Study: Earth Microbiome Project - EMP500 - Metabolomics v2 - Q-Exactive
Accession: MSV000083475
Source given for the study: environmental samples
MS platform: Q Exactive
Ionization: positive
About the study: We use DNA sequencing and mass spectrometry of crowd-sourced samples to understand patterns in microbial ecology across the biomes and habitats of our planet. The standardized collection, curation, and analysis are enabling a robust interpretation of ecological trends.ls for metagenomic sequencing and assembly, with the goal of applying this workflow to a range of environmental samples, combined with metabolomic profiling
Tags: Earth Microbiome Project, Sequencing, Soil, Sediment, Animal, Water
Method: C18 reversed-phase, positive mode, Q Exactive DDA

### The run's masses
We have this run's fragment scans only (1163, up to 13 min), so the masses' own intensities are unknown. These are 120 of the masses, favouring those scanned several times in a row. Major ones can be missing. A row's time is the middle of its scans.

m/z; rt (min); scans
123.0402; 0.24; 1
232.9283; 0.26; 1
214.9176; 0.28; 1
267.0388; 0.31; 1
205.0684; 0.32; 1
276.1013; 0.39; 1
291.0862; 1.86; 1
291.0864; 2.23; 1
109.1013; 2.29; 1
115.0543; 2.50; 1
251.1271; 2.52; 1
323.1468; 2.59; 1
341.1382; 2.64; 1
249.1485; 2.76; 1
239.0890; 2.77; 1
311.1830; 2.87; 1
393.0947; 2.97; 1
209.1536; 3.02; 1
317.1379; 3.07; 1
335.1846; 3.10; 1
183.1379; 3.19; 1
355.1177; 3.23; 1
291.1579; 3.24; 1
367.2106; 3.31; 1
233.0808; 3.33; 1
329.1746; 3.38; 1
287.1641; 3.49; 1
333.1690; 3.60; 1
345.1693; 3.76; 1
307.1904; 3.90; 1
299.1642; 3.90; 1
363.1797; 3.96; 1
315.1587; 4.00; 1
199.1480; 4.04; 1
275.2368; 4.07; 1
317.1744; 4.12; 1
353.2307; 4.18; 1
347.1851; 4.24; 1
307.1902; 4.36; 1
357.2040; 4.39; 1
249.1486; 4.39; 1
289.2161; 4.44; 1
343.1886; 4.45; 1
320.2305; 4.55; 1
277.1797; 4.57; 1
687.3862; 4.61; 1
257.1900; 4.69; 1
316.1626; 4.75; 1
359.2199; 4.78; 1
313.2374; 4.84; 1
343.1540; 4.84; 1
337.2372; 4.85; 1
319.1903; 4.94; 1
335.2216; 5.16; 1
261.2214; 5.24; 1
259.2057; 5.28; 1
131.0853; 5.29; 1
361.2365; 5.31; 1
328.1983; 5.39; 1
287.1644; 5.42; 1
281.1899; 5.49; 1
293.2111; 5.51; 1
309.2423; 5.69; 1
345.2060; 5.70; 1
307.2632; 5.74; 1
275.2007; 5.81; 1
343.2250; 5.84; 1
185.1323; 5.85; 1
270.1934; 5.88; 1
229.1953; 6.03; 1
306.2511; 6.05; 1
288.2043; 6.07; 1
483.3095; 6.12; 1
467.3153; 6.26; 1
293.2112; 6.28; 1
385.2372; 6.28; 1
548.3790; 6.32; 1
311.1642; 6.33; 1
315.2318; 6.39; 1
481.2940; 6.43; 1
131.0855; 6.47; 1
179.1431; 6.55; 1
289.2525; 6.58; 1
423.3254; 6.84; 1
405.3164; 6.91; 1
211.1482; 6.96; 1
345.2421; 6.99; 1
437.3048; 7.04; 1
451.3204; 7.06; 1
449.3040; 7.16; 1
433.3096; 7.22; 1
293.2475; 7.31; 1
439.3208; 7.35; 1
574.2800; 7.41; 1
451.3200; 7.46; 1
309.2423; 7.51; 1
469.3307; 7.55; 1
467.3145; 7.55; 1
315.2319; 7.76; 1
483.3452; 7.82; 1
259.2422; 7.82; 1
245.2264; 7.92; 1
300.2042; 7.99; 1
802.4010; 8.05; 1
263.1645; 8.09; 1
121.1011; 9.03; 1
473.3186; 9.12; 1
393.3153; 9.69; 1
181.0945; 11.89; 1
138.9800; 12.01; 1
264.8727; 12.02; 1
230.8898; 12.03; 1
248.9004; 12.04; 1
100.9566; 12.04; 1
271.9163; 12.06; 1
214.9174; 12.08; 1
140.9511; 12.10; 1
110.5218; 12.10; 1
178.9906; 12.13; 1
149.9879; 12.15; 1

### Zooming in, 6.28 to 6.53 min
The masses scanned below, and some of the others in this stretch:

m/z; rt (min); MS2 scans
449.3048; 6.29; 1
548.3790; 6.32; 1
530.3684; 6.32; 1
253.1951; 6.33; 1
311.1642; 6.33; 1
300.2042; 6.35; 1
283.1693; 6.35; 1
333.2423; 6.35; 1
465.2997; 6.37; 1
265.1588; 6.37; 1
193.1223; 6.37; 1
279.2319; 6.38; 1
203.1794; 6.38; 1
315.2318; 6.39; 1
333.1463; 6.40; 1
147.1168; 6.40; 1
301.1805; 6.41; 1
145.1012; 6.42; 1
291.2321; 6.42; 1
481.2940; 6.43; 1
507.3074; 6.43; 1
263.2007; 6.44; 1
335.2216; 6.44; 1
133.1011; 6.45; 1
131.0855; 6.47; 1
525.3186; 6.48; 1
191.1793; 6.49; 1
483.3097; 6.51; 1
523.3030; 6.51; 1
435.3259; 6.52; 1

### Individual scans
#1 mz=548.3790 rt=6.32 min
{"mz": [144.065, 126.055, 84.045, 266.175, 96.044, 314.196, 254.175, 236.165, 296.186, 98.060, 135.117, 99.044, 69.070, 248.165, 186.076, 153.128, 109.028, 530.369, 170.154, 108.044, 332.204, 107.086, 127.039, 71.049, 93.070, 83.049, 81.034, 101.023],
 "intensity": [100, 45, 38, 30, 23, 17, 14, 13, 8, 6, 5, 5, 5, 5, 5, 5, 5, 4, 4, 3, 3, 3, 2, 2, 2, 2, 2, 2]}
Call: Fragment formulas: 266.175 C15H24NO3+, 144.065 C6H10NO3+, 126.055 C6H8NO2+, 84.045 C4H6NO+. Ion C28H54NO9+, likely [M+H]+ of C28H53NO9; structure open. Confidence 0.95.

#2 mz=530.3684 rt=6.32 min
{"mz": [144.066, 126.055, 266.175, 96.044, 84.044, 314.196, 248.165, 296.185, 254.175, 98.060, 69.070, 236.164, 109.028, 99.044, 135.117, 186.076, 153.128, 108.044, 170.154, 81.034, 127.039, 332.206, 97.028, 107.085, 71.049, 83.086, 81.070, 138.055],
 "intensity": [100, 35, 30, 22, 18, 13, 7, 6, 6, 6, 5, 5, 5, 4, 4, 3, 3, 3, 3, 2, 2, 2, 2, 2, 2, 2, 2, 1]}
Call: Elutes with scan 1, and the two masses fit one molecule, C28H53NO9, as [M+H]+ there and [M+H-H2O]+ here. The ion is then C28H52NO8+.

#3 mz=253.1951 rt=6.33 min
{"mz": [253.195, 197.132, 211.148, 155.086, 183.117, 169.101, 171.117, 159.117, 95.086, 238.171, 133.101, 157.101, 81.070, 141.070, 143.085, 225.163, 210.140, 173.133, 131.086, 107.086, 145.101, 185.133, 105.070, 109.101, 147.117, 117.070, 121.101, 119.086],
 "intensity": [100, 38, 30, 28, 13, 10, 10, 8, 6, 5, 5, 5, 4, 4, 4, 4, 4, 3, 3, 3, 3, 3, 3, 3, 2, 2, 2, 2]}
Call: Assigned ions: 211.148 C16H19+, 197.132 C15H17+, 155.086 C12H11+. Ion formula C19H25+; adduct and structure open. Confidence 1.00.

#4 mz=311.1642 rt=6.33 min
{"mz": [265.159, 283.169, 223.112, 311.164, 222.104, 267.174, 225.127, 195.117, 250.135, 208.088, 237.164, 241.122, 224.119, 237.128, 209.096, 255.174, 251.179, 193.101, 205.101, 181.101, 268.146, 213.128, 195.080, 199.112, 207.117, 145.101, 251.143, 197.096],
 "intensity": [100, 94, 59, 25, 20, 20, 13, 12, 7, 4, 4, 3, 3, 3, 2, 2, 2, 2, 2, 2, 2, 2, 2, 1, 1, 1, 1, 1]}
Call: Assigned ions: 283.169 C19H23O2+, 265.159 C19H21O+. Ion formula C20H23O3+; adduct and structure open. Confidence 0.97.

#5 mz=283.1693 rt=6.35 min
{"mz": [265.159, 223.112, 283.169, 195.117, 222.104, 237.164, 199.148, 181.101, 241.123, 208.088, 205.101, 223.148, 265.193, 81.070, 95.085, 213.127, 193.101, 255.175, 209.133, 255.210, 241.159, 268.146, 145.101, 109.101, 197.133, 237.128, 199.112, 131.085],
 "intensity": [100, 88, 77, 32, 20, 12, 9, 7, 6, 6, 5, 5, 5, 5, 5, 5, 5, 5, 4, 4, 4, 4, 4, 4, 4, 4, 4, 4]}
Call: Assigned product ions: 265.159 C19H21O+, 237.164 C18H21+, 223.112 C16H15O+, 195.117 C15H15+. Ion formula C19H23O2+; adduct and structure open. Confidence 1.00.

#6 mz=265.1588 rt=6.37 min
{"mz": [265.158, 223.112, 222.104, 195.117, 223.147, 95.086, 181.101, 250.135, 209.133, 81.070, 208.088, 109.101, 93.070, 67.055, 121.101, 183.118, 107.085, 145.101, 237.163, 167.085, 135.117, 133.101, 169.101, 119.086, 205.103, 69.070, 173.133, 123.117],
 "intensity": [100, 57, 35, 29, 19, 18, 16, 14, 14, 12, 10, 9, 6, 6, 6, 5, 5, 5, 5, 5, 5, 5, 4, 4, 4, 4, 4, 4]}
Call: Assigned ions: 223.112 C16H15O+, 209.133 C16H17+, 195.117 C15H15+, 181.101 C14H13+, 95.086 C7H11+, 81.070 C6H9+. Ion formula C19H21O+; adduct and structure open. Confidence 1.00.

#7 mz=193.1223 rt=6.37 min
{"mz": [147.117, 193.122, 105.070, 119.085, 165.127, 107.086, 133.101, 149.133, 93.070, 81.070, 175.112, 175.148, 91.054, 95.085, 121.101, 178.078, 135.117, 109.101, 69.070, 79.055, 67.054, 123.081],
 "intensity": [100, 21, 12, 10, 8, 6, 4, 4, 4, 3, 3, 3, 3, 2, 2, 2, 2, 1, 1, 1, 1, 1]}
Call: Ion formula C12H17O2+; adduct and structure open. Confidence 1.00.

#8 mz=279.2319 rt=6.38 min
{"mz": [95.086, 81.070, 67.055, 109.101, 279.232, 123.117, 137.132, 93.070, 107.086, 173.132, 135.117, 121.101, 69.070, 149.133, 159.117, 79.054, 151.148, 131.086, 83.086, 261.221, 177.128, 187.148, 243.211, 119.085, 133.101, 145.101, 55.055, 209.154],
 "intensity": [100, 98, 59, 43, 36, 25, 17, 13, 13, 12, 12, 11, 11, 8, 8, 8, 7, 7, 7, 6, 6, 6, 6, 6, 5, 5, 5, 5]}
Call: Fragments: 137.132 C10H17+, 123.117 C9H15+, 109.101 C8H13+, 95.086 C7H11+, 81.070 C6H9+, 67.055 C5H7+. Ion formula C18H31O2+; adduct and structure open. Confidence 1.00. Likely class: Fatty Acyls.

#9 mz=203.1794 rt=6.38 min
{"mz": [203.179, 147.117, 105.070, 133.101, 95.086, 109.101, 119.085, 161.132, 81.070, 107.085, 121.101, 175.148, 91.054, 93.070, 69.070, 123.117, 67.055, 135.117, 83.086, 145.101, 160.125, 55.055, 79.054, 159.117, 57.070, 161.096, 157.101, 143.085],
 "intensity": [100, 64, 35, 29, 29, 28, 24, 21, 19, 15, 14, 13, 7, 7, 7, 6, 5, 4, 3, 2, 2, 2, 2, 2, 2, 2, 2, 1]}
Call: Peaks explained: 161.132 C12H17+, 119.085 C9H11+, 109.101 C8H13+, 105.070 C8H9+, 95.086 C7H11+, 81.070 C6H9+. Ion formula C15H23+; adduct and structure open. Confidence 1.00.

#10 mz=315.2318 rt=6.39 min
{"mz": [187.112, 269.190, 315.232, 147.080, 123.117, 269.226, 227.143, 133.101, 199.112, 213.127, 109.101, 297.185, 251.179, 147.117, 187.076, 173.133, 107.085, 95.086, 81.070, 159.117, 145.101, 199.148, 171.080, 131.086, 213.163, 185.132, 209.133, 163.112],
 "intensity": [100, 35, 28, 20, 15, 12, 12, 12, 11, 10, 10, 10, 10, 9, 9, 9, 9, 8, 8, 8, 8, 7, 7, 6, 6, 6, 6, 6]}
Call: Peaks explained: 269.190 C19H25O+, 187.112 C13H15O+, 147.080 C10H11O+, 123.117 C9H15+. Ion formula C21H31O2+; adduct and structure open. Confidence 0.99. Likely class: Prenol lipids.

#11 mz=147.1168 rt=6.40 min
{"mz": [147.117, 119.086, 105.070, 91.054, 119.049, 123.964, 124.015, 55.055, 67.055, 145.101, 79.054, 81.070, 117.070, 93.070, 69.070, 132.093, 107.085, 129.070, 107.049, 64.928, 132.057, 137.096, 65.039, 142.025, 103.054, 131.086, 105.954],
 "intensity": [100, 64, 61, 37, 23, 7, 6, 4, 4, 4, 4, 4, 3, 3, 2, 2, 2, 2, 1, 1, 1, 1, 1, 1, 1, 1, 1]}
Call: Fragments: 119.086 C9H11+, 105.070 C8H9+, 91.054 C7H7+, 79.054 C6H7+, 67.055 C5H7+, 55.055 C4H7+. Ion formula C11H15+; adduct and structure open. Confidence 1.00.

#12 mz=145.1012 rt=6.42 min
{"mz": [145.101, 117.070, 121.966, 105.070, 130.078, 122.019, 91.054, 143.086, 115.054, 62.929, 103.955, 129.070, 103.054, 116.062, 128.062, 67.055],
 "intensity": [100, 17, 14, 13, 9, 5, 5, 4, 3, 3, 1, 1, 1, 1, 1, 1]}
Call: Assigned ions: 117.070 C9H9+, 115.054 C9H7+, 105.070 C8H9+, 91.054 C7H7+. Ion formula C11H13+; adduct and structure open. Confidence 1.00.

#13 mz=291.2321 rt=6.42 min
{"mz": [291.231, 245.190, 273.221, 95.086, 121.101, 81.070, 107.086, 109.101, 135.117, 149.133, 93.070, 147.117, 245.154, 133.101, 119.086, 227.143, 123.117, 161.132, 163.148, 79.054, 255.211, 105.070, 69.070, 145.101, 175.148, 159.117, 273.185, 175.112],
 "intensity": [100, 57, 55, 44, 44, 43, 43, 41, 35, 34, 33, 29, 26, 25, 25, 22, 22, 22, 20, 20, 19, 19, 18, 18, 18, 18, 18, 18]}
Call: Assigned ions: 273.221 C19H29O+, 245.190 C17H25O+, 95.086 C7H11+, 81.070 C6H9+. Ion formula C19H31O2+; adduct and structure open. Confidence 1.00.

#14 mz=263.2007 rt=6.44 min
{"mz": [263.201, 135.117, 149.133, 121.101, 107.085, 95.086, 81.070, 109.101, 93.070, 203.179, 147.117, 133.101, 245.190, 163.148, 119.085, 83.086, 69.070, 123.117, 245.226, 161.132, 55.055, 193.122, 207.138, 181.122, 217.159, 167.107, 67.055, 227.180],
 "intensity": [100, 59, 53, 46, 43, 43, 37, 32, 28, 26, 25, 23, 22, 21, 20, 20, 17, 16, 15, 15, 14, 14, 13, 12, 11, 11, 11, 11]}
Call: Assigned ions: 149.133 C11H17+, 109.101 C8H13+, 107.085 C8H11+, 95.086 C7H11+, 93.070 C7H9+, 81.070 C6H9+. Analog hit: FA 18:3;O | [M+H-H2O]+ | delta -14.0157 | -CH2. (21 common, 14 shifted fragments) Ion formula C17H27O2+. The formula is firmer than the structure.

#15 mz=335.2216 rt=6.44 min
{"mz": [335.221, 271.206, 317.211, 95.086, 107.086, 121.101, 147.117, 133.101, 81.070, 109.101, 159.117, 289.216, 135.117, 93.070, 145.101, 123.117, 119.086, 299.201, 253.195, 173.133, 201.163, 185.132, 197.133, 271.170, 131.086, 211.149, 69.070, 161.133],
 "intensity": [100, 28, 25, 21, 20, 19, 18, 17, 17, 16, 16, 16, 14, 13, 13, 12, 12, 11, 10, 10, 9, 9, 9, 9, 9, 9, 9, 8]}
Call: Fragments: 317.211 C20H29O3+, 271.206 C19H27O+, 107.086 C8H11+, 95.086 C7H11+. Ion C20H31O4+, likely [M+H]+ of C20H30O4; structure open. Confidence 0.93.
Ranked candidates for C20H30O4 [M+H]+: C=CC1(C)CC(O)C2(CCC3C(C)(C(=O)O)CCCC3(C)C2=O)C1, p=0.23; CC1(C(=O)O)CCCC2(C)C3CCC4CC3(CCC12)CC4C(=O)O, p=0.10; Agathic acid, C=C1CCC2C(C)(C(=O)O)CCCC2(C)C1CCC(C)=CC(=O)O, p=0.05; CC12CCC3C4(C)CCCC(C)(C(=O)O)C4CCC3(C1)C(O)C2=O, p=0.04; CC1C(=O)C23CCC4C(C)(C(=O)O)CCCC4(C)C2(O)CCC1C3, p=0.04; something else, p=0.54

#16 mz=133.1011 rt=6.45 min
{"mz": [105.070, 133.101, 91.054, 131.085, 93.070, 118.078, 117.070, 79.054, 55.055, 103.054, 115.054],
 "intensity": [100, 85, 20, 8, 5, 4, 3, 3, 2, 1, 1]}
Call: Peaks explained: 105.070 C8H9+, 91.054 C7H7+. Ion formula C10H13+; adduct and structure open. Confidence 1.00.

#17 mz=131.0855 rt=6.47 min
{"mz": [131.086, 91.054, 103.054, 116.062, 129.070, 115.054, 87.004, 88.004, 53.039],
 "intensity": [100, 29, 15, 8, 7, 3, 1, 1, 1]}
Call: Fragment formulas: 115.054 C9H7+, 103.054 C8H7+, 91.054 C7H7+. Ion formula C10H11+; adduct and structure open. Confidence 1.00. Likely class: Benzene and substituted derivatives.

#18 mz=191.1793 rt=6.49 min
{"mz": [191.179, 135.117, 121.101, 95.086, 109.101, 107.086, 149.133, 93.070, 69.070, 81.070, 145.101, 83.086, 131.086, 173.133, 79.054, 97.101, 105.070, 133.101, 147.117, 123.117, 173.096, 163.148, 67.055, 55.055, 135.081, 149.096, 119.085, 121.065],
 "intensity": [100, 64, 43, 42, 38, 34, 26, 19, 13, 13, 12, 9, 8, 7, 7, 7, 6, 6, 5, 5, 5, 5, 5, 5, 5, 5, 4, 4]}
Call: Peaks explained: 109.101 C8H13+, 95.086 C7H11+. Ion formula C14H23+; adduct and structure open. Confidence 1.00.

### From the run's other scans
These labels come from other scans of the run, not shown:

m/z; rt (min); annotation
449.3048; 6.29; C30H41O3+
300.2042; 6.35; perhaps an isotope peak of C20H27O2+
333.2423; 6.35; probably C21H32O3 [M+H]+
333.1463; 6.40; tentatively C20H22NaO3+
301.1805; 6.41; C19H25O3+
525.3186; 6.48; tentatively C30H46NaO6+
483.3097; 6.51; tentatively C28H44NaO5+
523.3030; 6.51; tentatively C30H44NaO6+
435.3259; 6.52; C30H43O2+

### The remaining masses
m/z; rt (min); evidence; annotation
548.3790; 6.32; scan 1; probably C28H53NO9 [M+H]+
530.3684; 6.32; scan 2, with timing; probably [M+H-H2O]+ of the molecule that gives 548.3790 (C28H53NO9)
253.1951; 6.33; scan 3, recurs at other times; C19H25+ (perhaps background, or a peak's tail)
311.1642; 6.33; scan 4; C20H23O3+
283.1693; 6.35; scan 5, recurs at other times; C19H23O2+ (perhaps background, or a peak's tail)
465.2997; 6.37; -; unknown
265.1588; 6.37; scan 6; C19H21O+
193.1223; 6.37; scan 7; C12H17O2+
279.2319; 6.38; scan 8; C18H31O2+
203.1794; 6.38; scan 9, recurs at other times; C15H23+ (perhaps background, or a peak's tail)
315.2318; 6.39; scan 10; C21H31O2+
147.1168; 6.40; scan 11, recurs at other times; C11H15+ (perhaps background, or a peak's tail)
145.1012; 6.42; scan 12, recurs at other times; C11H13+ (perhaps background, or a peak's tail)
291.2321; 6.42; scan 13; C19H31O2+
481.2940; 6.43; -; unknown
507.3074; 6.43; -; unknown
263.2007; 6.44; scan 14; C17H27O2+
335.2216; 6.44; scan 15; probably C20H30O4 [M+H]+
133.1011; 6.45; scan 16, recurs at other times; C10H13+ (perhaps background, or a peak's tail)
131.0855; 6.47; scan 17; C10H11+
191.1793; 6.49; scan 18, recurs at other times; C14H23+ (perhaps background, or a peak's tail)

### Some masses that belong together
- At 6.32 min, 2 masses probably come from one molecule, C28H53NO9: 548.3790 [M+H]+ and 530.3684 [M+H-H2O]+.